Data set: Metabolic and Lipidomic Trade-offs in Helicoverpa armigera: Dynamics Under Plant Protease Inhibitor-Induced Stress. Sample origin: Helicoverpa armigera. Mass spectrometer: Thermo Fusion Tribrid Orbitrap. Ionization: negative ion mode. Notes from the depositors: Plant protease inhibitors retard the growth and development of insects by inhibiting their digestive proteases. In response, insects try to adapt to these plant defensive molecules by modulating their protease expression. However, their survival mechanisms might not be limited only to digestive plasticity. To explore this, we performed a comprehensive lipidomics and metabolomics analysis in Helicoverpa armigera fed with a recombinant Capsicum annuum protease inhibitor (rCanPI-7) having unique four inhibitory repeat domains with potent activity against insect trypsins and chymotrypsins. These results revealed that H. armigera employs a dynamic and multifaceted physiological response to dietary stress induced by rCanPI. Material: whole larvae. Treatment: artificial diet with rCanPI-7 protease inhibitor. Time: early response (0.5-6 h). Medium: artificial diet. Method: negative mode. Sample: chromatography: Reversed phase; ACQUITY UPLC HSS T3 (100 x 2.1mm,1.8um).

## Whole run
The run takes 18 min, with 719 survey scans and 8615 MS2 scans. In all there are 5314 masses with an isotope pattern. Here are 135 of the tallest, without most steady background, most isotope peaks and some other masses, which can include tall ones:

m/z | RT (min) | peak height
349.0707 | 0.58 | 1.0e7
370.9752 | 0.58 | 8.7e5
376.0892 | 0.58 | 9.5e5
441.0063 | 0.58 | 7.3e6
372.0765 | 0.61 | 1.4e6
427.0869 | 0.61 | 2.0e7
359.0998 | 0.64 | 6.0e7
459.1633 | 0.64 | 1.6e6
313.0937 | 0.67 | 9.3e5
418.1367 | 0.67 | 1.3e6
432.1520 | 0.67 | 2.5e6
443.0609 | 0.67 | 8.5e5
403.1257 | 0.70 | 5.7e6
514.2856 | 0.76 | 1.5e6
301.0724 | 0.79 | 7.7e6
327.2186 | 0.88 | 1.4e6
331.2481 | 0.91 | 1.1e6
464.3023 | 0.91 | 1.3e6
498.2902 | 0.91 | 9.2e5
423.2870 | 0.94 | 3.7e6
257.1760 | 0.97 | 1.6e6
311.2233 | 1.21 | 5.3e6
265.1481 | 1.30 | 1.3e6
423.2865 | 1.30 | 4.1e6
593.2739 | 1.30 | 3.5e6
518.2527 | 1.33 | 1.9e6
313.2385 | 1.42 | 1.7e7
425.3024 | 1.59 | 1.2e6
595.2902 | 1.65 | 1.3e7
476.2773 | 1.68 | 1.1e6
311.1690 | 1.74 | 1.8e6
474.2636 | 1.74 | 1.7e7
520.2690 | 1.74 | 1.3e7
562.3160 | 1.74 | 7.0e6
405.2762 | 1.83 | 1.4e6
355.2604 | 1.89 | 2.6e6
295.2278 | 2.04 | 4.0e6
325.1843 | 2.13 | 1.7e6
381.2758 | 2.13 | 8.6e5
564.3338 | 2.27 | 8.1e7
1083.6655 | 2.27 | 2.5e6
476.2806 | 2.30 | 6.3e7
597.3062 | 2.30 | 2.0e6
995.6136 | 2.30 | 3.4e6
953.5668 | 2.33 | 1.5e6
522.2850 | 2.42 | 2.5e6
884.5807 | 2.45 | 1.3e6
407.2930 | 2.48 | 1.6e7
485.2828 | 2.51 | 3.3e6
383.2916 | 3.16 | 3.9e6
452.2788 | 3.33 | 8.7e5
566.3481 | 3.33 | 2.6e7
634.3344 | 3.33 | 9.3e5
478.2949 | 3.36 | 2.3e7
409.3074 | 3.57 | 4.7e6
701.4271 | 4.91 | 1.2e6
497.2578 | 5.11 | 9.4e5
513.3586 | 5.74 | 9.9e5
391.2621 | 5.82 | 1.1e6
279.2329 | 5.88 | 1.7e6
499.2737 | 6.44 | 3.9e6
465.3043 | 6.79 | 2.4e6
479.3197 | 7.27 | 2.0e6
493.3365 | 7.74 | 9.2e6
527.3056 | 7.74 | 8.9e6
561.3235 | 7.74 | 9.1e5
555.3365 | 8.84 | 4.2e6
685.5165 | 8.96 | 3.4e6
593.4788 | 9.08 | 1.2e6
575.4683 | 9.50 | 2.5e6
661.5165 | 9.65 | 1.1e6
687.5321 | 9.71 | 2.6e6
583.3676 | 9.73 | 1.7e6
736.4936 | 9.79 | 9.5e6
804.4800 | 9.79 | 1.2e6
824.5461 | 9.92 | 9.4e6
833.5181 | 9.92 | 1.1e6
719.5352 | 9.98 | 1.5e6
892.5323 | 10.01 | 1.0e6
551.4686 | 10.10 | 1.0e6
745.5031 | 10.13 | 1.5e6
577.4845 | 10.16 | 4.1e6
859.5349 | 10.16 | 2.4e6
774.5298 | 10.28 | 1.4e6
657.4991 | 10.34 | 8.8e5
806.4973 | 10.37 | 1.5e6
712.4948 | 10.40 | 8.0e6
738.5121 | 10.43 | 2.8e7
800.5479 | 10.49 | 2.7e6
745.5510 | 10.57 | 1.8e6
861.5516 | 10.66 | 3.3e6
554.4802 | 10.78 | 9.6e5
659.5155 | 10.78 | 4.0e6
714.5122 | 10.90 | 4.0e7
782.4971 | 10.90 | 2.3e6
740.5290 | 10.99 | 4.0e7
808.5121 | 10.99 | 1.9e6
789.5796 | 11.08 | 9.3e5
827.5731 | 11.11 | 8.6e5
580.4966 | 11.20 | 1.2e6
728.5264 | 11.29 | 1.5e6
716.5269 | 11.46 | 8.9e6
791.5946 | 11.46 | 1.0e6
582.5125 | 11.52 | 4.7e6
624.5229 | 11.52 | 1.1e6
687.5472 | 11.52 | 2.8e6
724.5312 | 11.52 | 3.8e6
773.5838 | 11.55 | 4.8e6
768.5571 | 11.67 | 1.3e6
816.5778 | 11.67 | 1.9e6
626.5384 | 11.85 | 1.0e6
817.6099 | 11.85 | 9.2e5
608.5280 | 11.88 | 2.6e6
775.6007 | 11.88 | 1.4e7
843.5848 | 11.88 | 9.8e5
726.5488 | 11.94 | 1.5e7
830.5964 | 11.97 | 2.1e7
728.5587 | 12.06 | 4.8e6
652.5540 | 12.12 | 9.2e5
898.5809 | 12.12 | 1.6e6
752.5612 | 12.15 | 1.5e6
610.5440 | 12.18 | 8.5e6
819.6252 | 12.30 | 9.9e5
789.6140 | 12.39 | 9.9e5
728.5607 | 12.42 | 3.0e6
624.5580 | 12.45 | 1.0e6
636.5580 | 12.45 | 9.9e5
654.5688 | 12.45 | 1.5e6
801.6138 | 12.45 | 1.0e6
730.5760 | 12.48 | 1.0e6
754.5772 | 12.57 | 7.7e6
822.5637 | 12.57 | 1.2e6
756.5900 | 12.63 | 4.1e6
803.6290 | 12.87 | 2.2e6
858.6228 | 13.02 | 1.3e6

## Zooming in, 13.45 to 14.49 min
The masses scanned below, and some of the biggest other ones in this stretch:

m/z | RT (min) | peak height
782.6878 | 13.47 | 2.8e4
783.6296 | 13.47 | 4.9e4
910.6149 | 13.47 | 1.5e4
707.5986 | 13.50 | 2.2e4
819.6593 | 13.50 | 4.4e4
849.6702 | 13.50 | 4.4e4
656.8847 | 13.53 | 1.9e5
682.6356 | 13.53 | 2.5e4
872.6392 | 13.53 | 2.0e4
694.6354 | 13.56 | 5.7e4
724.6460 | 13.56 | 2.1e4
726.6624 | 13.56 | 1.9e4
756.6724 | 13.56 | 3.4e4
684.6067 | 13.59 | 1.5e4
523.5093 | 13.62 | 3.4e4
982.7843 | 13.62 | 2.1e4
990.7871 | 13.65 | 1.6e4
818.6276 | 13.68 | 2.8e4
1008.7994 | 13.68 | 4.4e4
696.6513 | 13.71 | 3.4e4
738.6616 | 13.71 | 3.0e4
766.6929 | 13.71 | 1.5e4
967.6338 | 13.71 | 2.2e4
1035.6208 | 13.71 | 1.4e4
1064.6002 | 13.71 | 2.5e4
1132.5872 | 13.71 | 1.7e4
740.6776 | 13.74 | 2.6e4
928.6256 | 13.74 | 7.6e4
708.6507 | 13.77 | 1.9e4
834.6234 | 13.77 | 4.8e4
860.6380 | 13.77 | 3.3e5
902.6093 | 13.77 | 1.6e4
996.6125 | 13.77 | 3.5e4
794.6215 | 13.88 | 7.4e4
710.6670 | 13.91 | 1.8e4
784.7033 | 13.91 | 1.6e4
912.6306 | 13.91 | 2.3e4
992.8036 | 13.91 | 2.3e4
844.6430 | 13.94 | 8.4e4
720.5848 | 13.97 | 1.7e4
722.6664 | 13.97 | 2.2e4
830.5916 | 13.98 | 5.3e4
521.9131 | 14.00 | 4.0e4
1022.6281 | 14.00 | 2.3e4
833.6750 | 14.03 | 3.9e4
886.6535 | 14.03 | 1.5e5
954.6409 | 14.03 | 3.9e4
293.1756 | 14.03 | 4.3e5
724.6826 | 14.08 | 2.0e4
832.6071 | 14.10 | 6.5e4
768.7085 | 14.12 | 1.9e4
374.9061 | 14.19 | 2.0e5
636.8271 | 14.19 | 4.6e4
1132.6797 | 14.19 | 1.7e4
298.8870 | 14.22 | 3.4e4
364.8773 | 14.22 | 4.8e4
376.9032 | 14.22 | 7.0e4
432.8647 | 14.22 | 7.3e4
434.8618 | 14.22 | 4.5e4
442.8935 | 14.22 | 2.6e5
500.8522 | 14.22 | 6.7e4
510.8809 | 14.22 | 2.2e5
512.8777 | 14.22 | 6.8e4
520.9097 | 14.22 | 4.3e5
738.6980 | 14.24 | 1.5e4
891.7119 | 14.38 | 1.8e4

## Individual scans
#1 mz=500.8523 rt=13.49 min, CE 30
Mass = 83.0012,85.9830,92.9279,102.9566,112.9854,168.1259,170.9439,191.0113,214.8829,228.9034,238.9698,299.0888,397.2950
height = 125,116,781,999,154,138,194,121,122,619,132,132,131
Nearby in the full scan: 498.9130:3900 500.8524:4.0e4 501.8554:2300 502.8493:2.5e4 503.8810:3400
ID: Likely inorganic or metal-containing ion. Confidence 0.80.

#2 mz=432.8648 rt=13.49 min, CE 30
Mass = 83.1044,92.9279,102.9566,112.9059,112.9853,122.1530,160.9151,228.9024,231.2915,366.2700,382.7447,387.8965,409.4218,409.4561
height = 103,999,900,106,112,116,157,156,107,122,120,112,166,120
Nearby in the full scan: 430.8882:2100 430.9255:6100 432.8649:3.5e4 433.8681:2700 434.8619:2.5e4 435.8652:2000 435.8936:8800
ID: Likely inorganic or metal-containing ion. Confidence 0.80.

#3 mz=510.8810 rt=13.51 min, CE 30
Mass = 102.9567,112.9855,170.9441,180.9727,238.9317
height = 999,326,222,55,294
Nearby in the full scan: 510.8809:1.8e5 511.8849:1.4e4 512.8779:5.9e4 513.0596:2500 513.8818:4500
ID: Likely inorganic or metal-containing ion. Confidence 0.80.

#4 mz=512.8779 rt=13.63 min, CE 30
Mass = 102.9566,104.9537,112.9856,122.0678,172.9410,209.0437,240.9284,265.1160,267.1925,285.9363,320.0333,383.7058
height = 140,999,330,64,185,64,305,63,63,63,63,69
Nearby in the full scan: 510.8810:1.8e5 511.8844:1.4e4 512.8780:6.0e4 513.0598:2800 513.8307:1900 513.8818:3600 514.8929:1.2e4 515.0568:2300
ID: Likely inorganic or metal-containing ion. Confidence 0.80.

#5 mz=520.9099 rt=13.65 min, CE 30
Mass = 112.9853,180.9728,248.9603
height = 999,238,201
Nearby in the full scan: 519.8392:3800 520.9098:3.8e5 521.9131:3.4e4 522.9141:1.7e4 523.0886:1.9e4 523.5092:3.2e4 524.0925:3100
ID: Likely inorganic or metal-containing ion. Confidence 0.80.

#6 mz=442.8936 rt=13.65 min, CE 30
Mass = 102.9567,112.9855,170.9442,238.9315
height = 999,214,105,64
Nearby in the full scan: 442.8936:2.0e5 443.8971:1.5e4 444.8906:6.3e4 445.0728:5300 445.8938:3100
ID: Likely inorganic or metal-containing ion. Confidence 0.80.

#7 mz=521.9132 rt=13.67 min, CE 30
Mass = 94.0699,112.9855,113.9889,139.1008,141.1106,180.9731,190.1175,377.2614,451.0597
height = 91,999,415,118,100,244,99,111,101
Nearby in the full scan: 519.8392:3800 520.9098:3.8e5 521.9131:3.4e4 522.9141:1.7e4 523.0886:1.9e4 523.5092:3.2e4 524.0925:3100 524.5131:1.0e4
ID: Likely inorganic or metal-containing ion. This scan alone may not settle the call. Confidence 0.78.

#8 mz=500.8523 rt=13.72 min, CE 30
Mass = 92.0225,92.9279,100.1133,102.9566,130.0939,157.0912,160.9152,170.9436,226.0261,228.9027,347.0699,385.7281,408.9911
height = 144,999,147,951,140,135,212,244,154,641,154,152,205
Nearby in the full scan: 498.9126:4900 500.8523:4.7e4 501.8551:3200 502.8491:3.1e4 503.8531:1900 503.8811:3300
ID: Likely inorganic or metal-containing ion. Confidence 0.80.

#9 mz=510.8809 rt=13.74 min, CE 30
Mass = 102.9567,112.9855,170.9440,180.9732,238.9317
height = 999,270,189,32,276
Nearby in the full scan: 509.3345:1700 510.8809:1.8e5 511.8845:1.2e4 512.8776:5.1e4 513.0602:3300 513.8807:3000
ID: Likely inorganic or metal-containing ion. Confidence 0.80.

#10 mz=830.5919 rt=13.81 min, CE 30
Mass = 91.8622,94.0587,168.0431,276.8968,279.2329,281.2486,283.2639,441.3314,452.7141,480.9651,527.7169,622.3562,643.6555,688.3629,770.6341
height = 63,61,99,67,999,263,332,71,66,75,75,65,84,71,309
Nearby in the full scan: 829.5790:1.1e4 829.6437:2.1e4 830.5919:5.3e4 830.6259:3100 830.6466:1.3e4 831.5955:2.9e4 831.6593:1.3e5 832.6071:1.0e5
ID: Probably PC 36:2, C44H84NO8P, as [M+HCOO]-. This scan alone may not settle the call. Confidence 0.75.
Annotated peaks:
- 283.2639 = C18H35O2-
- 281.2486 = C18H33O2-
- 279.2329 = C18H31O2-
- 168.0431 = C4H11NO4P-

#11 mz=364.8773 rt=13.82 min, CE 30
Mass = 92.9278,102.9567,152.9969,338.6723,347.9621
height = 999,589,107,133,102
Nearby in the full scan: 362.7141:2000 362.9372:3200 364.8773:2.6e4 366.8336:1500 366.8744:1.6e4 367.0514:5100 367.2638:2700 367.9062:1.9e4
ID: Likely inorganic or metal-containing ion. Confidence 0.65.

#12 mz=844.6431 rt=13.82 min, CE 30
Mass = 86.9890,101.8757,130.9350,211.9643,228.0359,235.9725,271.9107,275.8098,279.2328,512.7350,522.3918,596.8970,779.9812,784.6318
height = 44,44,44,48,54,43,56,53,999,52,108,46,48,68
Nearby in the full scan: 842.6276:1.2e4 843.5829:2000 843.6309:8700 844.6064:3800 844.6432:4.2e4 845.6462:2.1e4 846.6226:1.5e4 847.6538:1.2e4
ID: Tentatively the lipid PC O-38:2 (C46H90NO7P, [M+HCOO]-). Confidence 0.68.
Annotated peaks:
- 522.3918 = C27H57NO6P-
- 279.2328 = C18H31O2-

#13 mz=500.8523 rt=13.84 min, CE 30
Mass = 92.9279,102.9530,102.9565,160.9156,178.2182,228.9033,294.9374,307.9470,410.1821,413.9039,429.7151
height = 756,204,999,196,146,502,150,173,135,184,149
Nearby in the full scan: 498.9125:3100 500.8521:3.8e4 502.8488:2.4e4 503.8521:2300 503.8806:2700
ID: Likely inorganic or metal-containing ion. Confidence 0.65.

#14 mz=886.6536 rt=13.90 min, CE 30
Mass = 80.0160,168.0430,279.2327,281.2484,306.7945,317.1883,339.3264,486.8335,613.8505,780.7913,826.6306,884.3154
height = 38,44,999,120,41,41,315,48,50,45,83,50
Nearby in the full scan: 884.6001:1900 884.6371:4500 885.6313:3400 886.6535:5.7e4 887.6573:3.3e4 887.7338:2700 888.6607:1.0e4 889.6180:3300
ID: Level 3: PC 18:2_22:0 | C48H92NO8P | [M+HCOO]-. Double-bond positions are not determined.
Annotated peaks:
- 826.6306 = C47H89NO8P- (C2H4O2 lost)
- 339.3264 = C22H43O2-
- 317.1883 = C16H30O4P-
- 281.2484 = C18H33O2-
- 279.2327 = C18H31O2-
- 168.0430 = C4H11NO4P-

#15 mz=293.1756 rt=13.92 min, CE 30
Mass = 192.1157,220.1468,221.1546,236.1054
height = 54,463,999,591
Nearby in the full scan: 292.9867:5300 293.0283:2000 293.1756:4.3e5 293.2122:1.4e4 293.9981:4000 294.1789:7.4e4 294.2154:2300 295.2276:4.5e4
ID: The ion is best explained as C17H25O4-.
Annotated peaks:
- 236.1054 = C13H16O4-•
- 221.1546 = C14H21O2- (C3H4O2 lost)
- 220.1468 = C14H20O2-•

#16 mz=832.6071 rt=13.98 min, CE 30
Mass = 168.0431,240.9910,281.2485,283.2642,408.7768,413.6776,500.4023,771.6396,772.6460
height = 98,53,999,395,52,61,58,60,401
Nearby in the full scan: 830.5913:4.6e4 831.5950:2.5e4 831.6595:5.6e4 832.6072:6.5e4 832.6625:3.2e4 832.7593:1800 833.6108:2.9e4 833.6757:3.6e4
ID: Lipid PC 36:1 (C44H86NO8P, [M+HCOO]-); chains and positions are not fixed. Confidence 0.95.
Annotated peaks:
- 283.2642 = C18H35O2-
- 281.2485 = C18H33O2-
- 240.9910 = C9H6O6P-
- 168.0431 = C4H11NO4P-

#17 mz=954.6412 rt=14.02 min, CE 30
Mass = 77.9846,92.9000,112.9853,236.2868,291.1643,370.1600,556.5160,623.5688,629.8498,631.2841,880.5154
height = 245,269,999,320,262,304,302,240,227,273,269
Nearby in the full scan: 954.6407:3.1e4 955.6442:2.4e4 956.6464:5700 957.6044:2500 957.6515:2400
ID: Elutes with scan 14, and the two masses fit one molecule, C48H92NO8P, as [M+HCOO]- there and [M+HCOO+HCOONa]- here. The ion is then C50H94NNaO12P-.
Annotated peaks:
- 631.2841 = C28H49NaO12P-
- 291.1643 = C20H21NO-•
- 112.9853 = C2H2NaO4-

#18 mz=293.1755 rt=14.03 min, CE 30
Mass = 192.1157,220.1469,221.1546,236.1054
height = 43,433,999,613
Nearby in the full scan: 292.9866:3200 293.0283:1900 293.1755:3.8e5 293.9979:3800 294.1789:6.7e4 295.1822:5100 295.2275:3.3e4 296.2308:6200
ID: Level 4: C17H25O4-.
Annotated peaks:
- 236.1054 = C13H16O4-•
- 221.1546 = C14H21O2- (C3H4O2 lost)
- 220.1469 = C14H20O2-•

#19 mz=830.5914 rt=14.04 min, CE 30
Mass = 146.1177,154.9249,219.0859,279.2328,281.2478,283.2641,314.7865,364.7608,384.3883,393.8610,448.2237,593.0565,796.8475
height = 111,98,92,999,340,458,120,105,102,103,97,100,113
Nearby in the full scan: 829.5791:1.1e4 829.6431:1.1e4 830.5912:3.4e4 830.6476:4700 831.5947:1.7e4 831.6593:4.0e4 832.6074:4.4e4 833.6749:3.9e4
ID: Lipid PC 36:2 (C44H84NO8P, [M+HCOO]-); chains and positions are not fixed. Confidence 1.00.
Annotated peaks:
- 448.2237 = C24H35NO5P-
- 283.2641 = C18H35O2-
- 281.2478 = C18H33O2-
- 279.2328 = C18H31O2-
- 146.1177 = C7H16NO2-

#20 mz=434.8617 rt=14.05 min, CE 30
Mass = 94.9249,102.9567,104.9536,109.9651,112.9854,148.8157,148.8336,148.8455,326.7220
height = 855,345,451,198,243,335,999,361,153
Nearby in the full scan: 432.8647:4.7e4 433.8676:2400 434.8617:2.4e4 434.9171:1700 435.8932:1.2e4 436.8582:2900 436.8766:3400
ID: Likely inorganic or metal-containing ion. Confidence 0.80.

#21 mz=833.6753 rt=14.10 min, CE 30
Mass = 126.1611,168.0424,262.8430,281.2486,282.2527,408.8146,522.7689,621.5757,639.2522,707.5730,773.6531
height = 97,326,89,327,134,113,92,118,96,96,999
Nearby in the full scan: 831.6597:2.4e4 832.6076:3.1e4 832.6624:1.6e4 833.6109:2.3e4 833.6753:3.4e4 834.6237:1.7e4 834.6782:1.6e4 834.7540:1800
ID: [M+HCOO]- of SM 40:0;O2, C45H93N2O6P (rule-based lipid annotation).
Annotated peaks:
- 773.6531 = C44H90N2O6P- (C2H4O2 lost)
- 281.2486 = C18H33O2-
- 168.0424 = C4H11NO4P-

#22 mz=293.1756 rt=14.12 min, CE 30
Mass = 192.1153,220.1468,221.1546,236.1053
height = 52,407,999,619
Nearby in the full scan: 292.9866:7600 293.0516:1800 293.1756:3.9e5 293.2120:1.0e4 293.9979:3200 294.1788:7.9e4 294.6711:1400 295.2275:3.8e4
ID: Precursor ion composition C17H25O4-; no structure assigned.
Annotated peaks:
- 236.1053 = C13H16O4-•
- 221.1546 = C14H21O2- (C3H4O2 lost)
- 220.1468 = C14H20O2-•

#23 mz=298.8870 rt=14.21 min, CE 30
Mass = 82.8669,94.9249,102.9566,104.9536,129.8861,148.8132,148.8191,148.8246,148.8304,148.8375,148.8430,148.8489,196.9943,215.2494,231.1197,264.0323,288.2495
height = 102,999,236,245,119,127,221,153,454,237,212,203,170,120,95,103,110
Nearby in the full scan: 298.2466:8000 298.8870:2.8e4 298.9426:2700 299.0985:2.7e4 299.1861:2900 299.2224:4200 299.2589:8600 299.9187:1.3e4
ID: Likely inorganic or metal-containing ion. Confidence 0.80. The spectrum may be mixed.

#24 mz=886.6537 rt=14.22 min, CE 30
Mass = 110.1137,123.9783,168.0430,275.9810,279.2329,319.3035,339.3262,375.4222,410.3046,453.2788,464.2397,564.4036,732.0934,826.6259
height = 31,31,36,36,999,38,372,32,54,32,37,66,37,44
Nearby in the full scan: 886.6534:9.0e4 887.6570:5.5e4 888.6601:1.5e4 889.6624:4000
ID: PC 18:2_22:0, C48H92NO8P, [M+HCOO]-; phosphatidylcholine by its class-specific fragments.
Annotated peaks:
- 564.4036 = C29H59NO7P-
- 339.3262 = C22H43O2-
- 279.2329 = C18H31O2-

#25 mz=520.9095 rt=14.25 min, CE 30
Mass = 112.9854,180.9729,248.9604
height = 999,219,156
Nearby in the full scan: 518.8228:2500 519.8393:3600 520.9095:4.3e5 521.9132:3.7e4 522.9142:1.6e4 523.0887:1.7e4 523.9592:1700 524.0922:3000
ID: Likely inorganic or metal-containing ion. Confidence 0.80.

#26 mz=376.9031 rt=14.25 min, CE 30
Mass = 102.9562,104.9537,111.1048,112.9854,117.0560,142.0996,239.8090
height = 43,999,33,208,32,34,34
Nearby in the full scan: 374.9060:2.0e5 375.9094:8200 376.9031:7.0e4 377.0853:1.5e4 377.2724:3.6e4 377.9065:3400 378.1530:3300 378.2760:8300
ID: Likely inorganic or metal-containing ion. Confidence 0.80.

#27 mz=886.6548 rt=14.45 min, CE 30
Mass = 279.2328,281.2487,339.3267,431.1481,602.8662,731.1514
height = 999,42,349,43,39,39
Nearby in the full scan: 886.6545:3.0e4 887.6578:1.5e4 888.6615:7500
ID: Ion C49H93NO10P-, likely [M+HCOO]- of C48H92NO8P; structure open. Confidence 0.94. Class: Glycerophospholipids.
Annotated peaks:
- 339.3267 = C22H43O2-
- 281.2487 = C18H33O2-
- 279.2328 = C18H31O2-

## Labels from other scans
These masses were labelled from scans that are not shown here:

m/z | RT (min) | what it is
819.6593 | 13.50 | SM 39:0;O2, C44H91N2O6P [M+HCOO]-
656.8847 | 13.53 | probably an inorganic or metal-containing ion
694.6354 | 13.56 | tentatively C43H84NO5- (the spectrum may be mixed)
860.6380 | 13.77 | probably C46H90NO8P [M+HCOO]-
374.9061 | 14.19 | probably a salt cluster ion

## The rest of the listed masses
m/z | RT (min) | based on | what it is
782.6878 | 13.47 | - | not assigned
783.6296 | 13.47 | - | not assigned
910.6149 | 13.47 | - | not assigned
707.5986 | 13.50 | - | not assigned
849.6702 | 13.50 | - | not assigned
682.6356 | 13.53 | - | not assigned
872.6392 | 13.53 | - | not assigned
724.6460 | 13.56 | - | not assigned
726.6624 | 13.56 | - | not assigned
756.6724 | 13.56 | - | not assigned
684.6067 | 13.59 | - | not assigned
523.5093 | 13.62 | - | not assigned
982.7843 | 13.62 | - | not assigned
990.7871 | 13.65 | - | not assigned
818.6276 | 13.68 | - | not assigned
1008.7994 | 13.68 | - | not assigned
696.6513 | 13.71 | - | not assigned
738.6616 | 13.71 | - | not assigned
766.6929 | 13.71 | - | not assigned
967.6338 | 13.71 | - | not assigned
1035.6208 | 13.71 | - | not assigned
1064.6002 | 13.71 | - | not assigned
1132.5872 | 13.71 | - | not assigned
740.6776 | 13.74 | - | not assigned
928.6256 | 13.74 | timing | probably [M+HCOO+HCOONa]- of the molecule that gives 860.6380 (C46H90NO8P)
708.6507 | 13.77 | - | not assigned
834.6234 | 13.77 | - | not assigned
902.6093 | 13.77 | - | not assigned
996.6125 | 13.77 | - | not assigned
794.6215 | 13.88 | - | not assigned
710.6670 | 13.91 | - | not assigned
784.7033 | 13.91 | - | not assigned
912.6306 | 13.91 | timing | probably [M+HCOO+HCOONa]- of the molecule that gives 844.6430 (tentatively PC O-38:2)
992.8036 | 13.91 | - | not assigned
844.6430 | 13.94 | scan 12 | tentatively PC O-38:2, C46H90NO7P [M+HCOO]-
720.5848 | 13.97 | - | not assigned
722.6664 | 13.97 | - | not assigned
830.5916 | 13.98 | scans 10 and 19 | likely PC 36:2, C44H84NO8P [M+HCOO]-
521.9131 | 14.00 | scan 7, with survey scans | probably an isotope peak of 520.9097
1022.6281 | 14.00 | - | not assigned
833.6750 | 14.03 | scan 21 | SM 40:0;O2, C45H93N2O6P [M+HCOO]-
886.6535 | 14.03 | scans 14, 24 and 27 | PC 18:2_22:0, C48H92NO8P [M+HCOO]-
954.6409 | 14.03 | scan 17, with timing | probably [M+HCOO+HCOONa]- of the molecule that gives 886.6535 (PC 18:2_22:0)
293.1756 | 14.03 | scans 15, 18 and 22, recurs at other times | C17H25O4- (perhaps background, or a peak's tail)
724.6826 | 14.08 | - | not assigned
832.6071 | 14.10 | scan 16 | PC 36:1, C44H86NO8P [M+HCOO]-
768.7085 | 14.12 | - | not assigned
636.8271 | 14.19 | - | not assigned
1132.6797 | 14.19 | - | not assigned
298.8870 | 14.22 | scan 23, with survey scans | probably an isotope peak of 296.8900
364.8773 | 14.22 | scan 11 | probably an inorganic or metal-containing ion
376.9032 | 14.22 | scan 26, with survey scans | probably an isotope peak of 374.9061
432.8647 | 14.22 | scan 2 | probably an inorganic or metal-containing ion
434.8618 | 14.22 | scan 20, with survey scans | probably an isotope peak of 432.8647
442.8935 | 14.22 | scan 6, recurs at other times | probably an inorganic or metal-containing ion (perhaps background, or a peak's tail)
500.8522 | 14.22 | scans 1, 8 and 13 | probably an inorganic or metal-containing ion
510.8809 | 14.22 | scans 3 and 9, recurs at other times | probably an inorganic or metal-containing ion (perhaps background, or a peak's tail)
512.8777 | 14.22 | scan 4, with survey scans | probably an isotope peak of 510.8809
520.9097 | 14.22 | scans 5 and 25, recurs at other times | probably an inorganic or metal-containing ion (perhaps background, or a peak's tail)
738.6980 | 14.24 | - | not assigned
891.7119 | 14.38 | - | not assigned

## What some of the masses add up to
- At 13.77 min, 2 masses probably come from one molecule, C46H90NO8P: 860.6380 [M+HCOO]- and 928.6256 [M+HCOO+HCOONa]-.
- At 13.94 min, 2 masses probably come from one molecule, tentatively PC O-38:2 (C46H90NO7P): 844.6430 [M+HCOO]- and 912.6306 [M+HCOO+HCOONa]-.
- At 14.03 min, 2 masses probably come from one molecule, PC 18:2_22:0 (C48H92NO8P): 886.6535 [M+HCOO]- and 954.6409 [M+HCOO+HCOONa]-.